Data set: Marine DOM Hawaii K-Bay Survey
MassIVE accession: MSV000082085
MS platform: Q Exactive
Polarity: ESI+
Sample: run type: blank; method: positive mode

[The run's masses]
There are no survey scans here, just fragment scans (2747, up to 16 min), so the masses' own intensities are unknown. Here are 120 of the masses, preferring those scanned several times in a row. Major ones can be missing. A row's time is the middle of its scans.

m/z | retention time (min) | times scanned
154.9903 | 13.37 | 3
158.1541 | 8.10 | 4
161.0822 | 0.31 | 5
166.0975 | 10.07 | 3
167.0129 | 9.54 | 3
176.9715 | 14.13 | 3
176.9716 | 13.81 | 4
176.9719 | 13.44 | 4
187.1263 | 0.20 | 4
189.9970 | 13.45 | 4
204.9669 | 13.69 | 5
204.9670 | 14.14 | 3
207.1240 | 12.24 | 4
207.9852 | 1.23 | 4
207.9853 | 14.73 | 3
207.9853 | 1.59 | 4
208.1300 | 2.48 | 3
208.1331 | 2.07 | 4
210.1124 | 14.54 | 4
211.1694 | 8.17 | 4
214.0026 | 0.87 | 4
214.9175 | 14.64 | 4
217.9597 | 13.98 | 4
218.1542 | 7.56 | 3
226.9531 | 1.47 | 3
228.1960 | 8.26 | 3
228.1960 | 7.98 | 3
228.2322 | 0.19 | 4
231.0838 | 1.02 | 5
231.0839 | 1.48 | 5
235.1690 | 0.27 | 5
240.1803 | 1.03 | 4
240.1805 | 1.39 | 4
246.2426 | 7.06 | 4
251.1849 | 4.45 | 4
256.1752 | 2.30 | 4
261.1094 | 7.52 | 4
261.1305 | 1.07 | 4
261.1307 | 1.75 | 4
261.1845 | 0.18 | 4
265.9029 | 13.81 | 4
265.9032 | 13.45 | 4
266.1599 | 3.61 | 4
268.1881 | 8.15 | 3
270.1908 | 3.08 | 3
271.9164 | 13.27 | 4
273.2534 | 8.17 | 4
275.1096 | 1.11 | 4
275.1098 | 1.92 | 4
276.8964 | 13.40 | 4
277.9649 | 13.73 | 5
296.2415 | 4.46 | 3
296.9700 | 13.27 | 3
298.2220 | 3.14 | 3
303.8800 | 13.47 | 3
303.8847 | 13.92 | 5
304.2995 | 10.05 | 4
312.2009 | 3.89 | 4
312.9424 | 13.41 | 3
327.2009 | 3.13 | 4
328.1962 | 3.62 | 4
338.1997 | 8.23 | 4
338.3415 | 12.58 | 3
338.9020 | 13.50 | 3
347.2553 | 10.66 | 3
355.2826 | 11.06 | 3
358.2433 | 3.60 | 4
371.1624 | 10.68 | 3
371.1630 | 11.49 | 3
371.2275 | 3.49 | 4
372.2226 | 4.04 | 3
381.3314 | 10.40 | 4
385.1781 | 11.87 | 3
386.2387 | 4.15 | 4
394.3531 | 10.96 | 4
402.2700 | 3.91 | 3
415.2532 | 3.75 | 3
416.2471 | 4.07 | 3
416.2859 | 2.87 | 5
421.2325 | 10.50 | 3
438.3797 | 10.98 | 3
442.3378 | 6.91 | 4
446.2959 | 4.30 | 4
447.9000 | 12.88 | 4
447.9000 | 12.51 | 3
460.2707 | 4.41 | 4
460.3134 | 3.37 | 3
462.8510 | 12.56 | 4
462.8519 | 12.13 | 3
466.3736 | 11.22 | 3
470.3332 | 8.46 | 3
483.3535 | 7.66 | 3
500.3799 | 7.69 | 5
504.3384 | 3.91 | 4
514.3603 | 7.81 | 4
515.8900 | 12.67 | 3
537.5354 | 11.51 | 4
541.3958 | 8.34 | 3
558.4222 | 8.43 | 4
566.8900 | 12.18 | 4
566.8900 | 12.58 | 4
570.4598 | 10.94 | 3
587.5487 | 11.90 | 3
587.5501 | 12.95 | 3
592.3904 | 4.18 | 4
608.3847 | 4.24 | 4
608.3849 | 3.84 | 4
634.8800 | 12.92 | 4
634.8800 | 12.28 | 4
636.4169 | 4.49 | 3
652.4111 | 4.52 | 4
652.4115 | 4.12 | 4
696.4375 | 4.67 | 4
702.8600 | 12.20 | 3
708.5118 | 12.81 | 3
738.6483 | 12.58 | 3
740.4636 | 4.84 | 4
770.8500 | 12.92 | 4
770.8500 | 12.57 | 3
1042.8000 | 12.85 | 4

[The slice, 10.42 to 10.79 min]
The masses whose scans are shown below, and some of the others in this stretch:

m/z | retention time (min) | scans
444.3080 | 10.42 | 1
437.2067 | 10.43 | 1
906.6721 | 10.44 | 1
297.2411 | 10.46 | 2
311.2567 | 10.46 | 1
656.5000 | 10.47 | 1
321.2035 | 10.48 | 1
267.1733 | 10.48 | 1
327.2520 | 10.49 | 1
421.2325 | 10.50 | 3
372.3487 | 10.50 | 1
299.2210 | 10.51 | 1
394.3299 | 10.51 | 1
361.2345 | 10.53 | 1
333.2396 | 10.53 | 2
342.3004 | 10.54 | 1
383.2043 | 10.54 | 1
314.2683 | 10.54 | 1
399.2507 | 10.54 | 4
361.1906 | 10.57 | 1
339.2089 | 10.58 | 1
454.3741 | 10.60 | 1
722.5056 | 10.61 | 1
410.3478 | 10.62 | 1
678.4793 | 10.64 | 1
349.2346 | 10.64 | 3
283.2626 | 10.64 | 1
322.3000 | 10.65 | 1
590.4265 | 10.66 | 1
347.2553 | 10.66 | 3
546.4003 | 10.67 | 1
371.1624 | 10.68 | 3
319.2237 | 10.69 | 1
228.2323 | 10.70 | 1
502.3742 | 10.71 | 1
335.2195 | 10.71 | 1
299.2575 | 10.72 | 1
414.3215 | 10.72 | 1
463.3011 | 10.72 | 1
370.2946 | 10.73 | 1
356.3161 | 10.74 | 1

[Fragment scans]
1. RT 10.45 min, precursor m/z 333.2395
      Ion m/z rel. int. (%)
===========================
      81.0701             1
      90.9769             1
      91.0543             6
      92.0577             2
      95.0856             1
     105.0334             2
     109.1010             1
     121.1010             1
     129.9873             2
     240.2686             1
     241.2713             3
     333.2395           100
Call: Tentatively the lipid FA 19:2;O (C19H34O3, [M+Na]+).
Annotated peaks: 81.0701 C6H9+; 91.0543 C7H7+; 95.0856 C7H11+; 105.0334 C7H5O+; 109.1010 C8H13+; 121.1010 C9H13+; 333.2395 precursor

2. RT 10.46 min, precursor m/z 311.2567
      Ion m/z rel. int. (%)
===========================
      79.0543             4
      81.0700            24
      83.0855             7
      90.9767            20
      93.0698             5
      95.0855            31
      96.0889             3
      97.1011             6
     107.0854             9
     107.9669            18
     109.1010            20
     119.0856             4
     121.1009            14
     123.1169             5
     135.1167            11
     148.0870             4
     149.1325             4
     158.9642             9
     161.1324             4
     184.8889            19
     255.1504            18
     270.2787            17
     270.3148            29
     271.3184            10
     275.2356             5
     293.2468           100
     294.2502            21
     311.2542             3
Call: Comes out with scan 1, and together they fit one molecule, C19H34O3, as [M+Na]+ there and [M+H]+ here. That would make the ion C19H35O3+.
Annotated peaks: 79.0543 C6H7+; 81.0700 C6H9+; 83.0855 C6H11+; 93.0698 C7H9+; 95.0855 C7H11+; 97.1011 C7H13+; 107.0854 C8H11+; 109.1010 C8H13+; 119.0856 C9H11+; 121.1009 C9H13+ (C10H22O3 lost); 123.1169 C9H15+ (C10H20O3 lost); 135.1167 C10H15+ (C9H20O3 lost); 149.1325 C11H17+ (C8H18O3 lost); 293.2468 C19H33O2+ (H2O lost)

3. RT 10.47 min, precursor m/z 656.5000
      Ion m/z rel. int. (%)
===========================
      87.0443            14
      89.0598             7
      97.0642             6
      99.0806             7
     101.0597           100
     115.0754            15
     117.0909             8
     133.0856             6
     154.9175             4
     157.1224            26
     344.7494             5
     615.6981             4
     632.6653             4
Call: Tentative formulas, best first: C37H71NO6P+, score 0.60. If C37H71NO6P+: assigned ions: 157.1224 C9H17O2+, 117.0909 C6H13O2+, 115.0754 C6H11O2+, 101.0597 C5H9O2+, 99.0806 C6H11O+, 97.0642 C6H9O+, 87.0443 C4H7O2+.

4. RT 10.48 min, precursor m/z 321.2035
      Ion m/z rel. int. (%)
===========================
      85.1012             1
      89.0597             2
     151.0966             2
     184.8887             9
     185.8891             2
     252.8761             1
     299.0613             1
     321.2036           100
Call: Composition C17H30NaO4+; not identified further. This ion alone may not settle the call.

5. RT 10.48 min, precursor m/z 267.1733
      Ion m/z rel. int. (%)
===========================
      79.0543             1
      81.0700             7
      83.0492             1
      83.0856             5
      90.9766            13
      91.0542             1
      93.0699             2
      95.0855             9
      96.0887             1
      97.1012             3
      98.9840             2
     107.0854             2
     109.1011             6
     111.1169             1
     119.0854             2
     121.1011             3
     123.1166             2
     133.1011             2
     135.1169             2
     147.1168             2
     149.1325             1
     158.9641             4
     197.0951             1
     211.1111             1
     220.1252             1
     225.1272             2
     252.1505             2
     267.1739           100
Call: Mass differences fit C3H6 to 225.1272. By mass alone: 149.1325 C11H17+, 147.1168 C11H15+, 135.1169 C10H15+, 133.1011 C10H13+, 123.1166 C9H15+, 121.1011 C9H13+, 119.0854 C9H11+, 111.1169 C8H15+, 109.1011 C8H13+, 107.0854 C8H11+, 97.1012 C7H13+, 95.0855 C7H11+, 93.0699 C7H9+, 91.0542 C7H7+, 83.0856 C6H11+, 83.0492 C5H7O+, 81.0700 C6H9+, 79.0543 C6H7+.

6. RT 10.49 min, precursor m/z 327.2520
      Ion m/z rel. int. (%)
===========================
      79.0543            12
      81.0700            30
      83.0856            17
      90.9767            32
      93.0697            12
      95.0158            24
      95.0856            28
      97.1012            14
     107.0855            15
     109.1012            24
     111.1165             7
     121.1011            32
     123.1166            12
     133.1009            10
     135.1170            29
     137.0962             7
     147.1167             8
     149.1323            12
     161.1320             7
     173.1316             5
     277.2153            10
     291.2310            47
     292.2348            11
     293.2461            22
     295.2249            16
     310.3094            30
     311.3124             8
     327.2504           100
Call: Mass differences fit 2 H2O to 291.2310. By mass alone: 149.1323 C11H17+, 137.0962 C9H13O+, 135.1170 C10H15+, 123.1166 C9H15+, 121.1011 C9H13+, 111.1165 C8H15+, 109.1012 C8H13+, 107.0855 C8H11+, 97.1012 C7H13+, 95.0856 C7H11+, 93.0697 C7H9+, 83.0856 C6H11+, 81.0700 C6H9+, 79.0543 C6H7+.

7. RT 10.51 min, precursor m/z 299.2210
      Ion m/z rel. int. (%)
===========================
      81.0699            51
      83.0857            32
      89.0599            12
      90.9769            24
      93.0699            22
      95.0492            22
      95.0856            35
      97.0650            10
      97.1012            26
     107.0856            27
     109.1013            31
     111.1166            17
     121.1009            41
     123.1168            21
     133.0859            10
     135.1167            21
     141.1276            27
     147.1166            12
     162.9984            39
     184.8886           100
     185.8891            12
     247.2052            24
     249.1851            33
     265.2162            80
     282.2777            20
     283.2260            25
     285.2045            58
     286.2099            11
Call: Ion C17H31O4+, likely [M+H]+ of C17H30O4; structure open. This scan alone may not settle the call.
Annotated peaks: 81.0699 C6H9+; 83.0857 C6H11+; 93.0699 C7H9+; 95.0492 C6H7O+; 95.0856 C7H11+; 97.0650 C6H9O+; 97.1012 C7H13+; 107.0856 C8H11+ (C9H20O4 lost); 109.1013 C8H13+ (C9H18O4 lost); 111.1166 C8H15+ (C9H16O4 lost); 121.1009 C9H13+ (C8H18O4 lost); 123.1168 C9H15+ (C8H16O4 lost); 135.1167 C10H15+ (C7H16O4 lost); 141.1276 C9H17O+ (C8H14O3 lost); 147.1166 C11H15+; 249.1851 C16H25O2+

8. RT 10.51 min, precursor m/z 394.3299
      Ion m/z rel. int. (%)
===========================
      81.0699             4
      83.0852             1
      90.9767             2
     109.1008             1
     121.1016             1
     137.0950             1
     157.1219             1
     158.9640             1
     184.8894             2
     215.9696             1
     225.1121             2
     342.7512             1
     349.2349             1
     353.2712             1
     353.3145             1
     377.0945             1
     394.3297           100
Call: Composition C22H45NNaO3+; not identified further. This ion alone may not settle the call.

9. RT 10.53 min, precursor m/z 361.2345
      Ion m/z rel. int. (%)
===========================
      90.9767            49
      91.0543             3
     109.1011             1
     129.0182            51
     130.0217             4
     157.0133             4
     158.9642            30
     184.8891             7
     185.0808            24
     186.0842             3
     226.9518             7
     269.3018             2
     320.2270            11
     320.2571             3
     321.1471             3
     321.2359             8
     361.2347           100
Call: Ion formula probably C20H34NaO4+.

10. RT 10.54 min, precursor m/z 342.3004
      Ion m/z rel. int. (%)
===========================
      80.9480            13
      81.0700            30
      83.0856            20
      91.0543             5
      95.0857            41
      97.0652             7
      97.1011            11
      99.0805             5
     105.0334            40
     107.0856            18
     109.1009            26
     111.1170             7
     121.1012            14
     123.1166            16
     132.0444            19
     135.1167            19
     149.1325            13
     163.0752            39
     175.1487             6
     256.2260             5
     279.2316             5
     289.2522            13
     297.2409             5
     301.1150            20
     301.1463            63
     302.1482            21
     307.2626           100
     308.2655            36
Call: Ion formula probably C20H40NO3+.
Annotated peaks: 81.0700 C6H9+; 83.0856 C6H11+; 91.0543 C7H7+; 95.0857 C7H11+; 97.0652 C6H9O+; 97.1011 C7H13+; 99.0805 C6H11O+; 105.0334 C7H5O+; 107.0856 C8H11+; 109.1009 C8H13+; 111.1170 C8H15+; 121.1012 C9H13+; 123.1166 C9H15+; 135.1167 C10H15+; 149.1325 C11H17+; 175.1487 C13H19+; 256.2260 C15H30NO2+ (C5H10O lost); 279.2316 C18H31O2+; 289.2522 C20H33O+ (2 H2O + NH3 lost); 307.2626 C20H35O2+ (H2O + NH3 lost)

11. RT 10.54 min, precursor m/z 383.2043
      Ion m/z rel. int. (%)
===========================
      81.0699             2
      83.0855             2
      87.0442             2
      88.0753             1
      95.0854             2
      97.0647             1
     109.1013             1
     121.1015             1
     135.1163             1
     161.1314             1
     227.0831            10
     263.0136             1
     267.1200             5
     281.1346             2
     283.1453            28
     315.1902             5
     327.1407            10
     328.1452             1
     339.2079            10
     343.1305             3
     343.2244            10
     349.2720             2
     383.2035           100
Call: Composition C18H32NaO7+; not identified further.

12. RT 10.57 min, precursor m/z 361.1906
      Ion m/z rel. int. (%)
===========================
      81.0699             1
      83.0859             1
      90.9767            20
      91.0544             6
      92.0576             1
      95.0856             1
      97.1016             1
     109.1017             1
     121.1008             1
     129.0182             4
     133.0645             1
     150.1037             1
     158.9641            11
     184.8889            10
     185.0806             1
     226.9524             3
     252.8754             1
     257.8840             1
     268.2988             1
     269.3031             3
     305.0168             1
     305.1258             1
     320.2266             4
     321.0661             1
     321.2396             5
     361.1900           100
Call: By mass alone: 109.1017 C8H13+, 95.0856 C7H11+, 91.0544 C7H7+.

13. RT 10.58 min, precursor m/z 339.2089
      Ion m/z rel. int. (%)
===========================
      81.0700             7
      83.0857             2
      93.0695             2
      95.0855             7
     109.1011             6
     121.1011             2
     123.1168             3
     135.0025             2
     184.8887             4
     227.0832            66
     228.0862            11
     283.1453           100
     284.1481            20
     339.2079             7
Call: By mass alone: 109.1011 C8H13+, 95.0855 C7H11+, 81.0700 C6H9+.

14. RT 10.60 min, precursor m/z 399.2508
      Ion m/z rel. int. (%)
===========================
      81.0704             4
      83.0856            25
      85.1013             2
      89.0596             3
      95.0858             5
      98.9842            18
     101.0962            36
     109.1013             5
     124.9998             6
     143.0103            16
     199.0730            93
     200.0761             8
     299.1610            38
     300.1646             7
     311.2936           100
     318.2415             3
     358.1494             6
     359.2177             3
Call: Composition C18H40O7P+; not identified further. Class: Organic phosphoric acids and derivatives.
Annotated peaks: 81.0704 C6H9+; 83.0856 C6H11+; 95.0858 C7H11+; 98.9842 H4O4P+; 101.0962 C6H13O+; 109.1013 C8H13+; 124.9998 C2H6O4P+; 143.0103 C2H8O5P+; 199.0730 C6H16O5P+; 299.1610 C12H28O6P+ (C6H12O lost)

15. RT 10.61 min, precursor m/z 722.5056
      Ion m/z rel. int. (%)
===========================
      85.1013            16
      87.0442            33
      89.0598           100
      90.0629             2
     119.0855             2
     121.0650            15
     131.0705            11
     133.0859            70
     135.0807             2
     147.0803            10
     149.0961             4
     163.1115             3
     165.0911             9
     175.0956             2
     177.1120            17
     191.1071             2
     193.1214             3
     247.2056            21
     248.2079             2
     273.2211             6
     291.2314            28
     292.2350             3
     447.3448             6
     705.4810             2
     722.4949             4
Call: [M+NH4]+ of C37H68O12; a weak lead is CCCCCCCCCc1ccc(OCCOCCOCCOCCOCCOCCOCCOCCOCCOCCOCCO)cc1 or something close to it.
Annotated peaks: 85.1013 C6H13+; 87.0442 C4H7O2+; 89.0598 C4H9O2+; 121.0650 C8H9O+; 131.0705 C6H11O3+; 133.0859 C6H13O3+; 147.0803 C10H11O+; 165.0911 C10H13O2+; 177.1120 C8H17O4+; 247.2056 C17H27O+; 273.2211 C19H29O+; 291.2314 C19H31O2+
Structure candidates for C37H68O12 [M+NH4]+, most likely first: 37% CCCCCCCCCc1ccc(OCCOCCOCCOCCOCCOCCOCCOCCOCCOCCOCCO)cc1; 11% CCCCCCC(C)(C)c1ccc(OCCOCCOCCOCCOCCOCCOCCOCCOCCOCCOCCO)cc1; 6% CCC(C)CCC(CC)c1ccc(OCCOCCOCCOCCOCCOCCOCCOCCOCCOCCOCCO)cc1; 46% something else

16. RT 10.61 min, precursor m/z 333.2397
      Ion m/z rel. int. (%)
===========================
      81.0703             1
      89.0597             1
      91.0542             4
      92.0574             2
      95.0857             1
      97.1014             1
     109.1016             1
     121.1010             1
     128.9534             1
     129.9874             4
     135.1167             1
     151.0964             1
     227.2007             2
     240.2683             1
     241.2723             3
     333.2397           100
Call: By mass alone: 135.1167 C10H15+, 121.1010 C9H13+, 109.1016 C8H13+, 97.1014 C7H13+, 95.0857 C7H11+, 91.0542 C7H7+, 89.0597 C4H9O2+, 81.0703 C6H9+.

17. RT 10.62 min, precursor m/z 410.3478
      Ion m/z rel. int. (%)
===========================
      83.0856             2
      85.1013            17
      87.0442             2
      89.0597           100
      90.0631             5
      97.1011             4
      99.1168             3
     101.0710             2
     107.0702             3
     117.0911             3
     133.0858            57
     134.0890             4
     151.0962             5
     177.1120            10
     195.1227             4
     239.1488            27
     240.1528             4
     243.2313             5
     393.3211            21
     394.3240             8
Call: [M+NH4]+ of C21H44O6; a weak lead is 2-[2-[2-[2-(2-undecoxyethoxy)ethoxy]ethoxy]ethoxy]ethanol, CCCCCCCCCCCOCCOCCOCCOCCOCCO or something close to it. Class: Organooxygen compounds.
Annotated peaks: 85.1013 C6H13+; 151.0962 C6H15O4+; 239.1488 C10H23O6+ (C11H25N lost); 393.3211 C21H45O6+ (NH3 lost)

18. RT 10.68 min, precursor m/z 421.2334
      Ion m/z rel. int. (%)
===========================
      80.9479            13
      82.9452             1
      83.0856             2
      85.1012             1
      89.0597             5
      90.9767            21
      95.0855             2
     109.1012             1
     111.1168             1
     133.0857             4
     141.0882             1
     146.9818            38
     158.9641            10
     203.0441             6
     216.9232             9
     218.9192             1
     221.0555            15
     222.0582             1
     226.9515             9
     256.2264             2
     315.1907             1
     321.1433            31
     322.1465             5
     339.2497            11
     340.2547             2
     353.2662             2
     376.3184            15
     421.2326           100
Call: [M+Na]+ of C18H39O7P; best candidate, uncertain: Tri(butoxyethyl)phosphate, CCCCOCCOP(=O)(OCCOCCCC)OCCOCCCC. Class: Organic phosphoric acids and derivatives.
Annotated peaks: 83.0856 C6H11+; 89.0597 C4H9O2+; 95.0855 C7H11+; 133.0857 C6H13O3+; 146.9818 C2H5NaO4P+; 203.0441 C6H13NaO4P+; 221.0555 C6H15NaO5P+; 321.1433 C12H27NaO6P+ (C6H12O lost); 339.2497 C18H36NaO4+ (H3O3P lost); 421.2326 precursor
Structure candidates for C18H39O7P [M+Na]+, most likely first: 65% Tri(butoxyethyl)phosphate, CCCCOCCOP(=O)(OCCOCCCC)OCCOCCCC; 35% something else

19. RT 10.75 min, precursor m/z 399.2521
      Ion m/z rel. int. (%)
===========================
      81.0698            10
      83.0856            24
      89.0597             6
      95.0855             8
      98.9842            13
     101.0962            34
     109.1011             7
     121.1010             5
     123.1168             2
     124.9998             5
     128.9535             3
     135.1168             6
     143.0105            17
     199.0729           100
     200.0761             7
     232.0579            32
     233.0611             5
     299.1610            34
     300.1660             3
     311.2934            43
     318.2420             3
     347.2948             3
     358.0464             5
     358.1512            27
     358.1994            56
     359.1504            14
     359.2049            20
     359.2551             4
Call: Likely Tri(butoxyethyl)phosphate, CCCCOCCOP(=O)(OCCOCCCC)OCCOCCCC (C18H39O7P, [M+H]+).
Annotated peaks: 81.0698 C6H9+; 83.0856 C6H11+; 89.0597 C4H9O2+; 95.0855 C7H11+; 98.9842 H4O4P+; 101.0962 C6H13O+ (*CCOCCCC); 109.1011 C8H13+; 121.1010 C9H13+; 124.9998 C2H6O4P+; 135.1168 C10H15+; 143.0105 C2H8O5P+; 199.0729 C6H16O5P+; 299.1610 C12H28O6P+ (*OP(=O)(OCCOCCCC)OCCOCCCC)
Structure candidates for C18H39O7P [M+H]+, most likely first: 79% Tri(butoxyethyl)phosphate, CCCCOCCOP(=O)(OCCOCCCC)OCCOCCCC; 21% something else

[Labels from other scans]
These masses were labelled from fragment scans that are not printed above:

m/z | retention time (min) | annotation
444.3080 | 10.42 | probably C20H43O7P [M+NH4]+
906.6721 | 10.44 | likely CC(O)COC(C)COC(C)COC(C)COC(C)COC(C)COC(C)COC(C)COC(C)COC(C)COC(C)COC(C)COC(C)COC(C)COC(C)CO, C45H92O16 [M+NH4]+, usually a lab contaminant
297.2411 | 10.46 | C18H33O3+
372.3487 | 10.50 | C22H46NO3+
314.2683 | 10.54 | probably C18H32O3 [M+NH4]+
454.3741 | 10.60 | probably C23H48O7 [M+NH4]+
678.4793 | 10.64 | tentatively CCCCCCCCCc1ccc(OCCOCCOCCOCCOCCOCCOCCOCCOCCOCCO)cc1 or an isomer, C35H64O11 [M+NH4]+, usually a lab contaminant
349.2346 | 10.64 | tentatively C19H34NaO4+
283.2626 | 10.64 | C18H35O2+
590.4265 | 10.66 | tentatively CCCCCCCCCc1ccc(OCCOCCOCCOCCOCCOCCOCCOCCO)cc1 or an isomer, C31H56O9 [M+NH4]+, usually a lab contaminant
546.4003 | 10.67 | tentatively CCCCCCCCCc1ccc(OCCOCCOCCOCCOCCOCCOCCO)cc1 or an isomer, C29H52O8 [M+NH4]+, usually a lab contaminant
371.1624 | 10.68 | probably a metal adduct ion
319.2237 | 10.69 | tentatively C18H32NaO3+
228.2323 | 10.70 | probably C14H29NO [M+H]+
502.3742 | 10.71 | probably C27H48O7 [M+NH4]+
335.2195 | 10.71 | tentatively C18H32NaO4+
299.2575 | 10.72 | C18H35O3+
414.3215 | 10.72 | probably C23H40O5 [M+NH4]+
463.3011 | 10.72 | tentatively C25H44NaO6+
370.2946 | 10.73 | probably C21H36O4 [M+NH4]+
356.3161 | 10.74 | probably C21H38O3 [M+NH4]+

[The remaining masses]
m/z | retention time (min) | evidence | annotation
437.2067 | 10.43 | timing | probably [M+K]+ of the molecule that gives 421.2325 (tentatively Tri(butoxyethyl)phosphate), usually a lab contaminant
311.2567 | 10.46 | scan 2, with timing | probably [M+H]+ of the molecule that gives 333.2396 (tentatively FA 19:2;O)
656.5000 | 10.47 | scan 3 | unknown
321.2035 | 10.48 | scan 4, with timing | probably [M+Na]+ of the molecule that gives 299.2210 (C17H30O4)
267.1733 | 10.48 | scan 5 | unknown
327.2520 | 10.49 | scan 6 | unknown
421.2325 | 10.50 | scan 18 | tentatively Tri(butoxyethyl)phosphate, C18H39O7P [M+Na]+, usually a lab contaminant
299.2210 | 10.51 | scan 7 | probably C17H30O4 [M+H]+
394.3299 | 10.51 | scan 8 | probably C22H45NNaO3+
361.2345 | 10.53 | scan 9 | tentatively C20H34NaO4+
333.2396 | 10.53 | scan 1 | tentatively FA 19:2;O, C19H34O3 [M+Na]+
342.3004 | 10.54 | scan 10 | tentatively C20H40NO3+
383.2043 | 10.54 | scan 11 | probably C18H32NaO7+
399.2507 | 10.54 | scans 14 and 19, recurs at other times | likely Tri(butoxyethyl)phosphate, C18H39O7P [M+H]+, usually a lab contaminant (perhaps background, or a peak's tail)
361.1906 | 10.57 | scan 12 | unknown
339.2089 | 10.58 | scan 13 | unknown
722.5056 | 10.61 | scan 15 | tentatively CCCCCCCCCc1ccc(OCCOCCOCCOCCOCCOCCOCCOCCOCCOCCOCCO)cc1 or an isomer, C37H68O12 [M+NH4]+, usually a lab contaminant
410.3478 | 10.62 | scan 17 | tentatively 2-[2-[2-[2-(2-undecoxyethoxy)ethoxy]ethoxy]ethoxy]ethanol or an isomer, C21H44O6 [M+NH4]+, usually a lab contaminant
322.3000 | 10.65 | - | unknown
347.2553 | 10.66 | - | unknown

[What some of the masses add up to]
- At 10.50 min, 2 masses probably come from one molecule, tentatively Tri(butoxyethyl)phosphate (C18H39O7P), usually a lab contaminant: 421.2325 [M+Na]+ and 437.2067 [M+K]+.
- At 10.51 min, 2 masses probably come from one molecule, C17H30O4: 299.2210 [M+H]+ and 321.2035 [M+Na]+.
- At 10.53 min, 2 masses probably come from one molecule, tentatively FA 19:2;O (C19H34O3): 333.2396 [M+Na]+ and 311.2567 [M+H]+.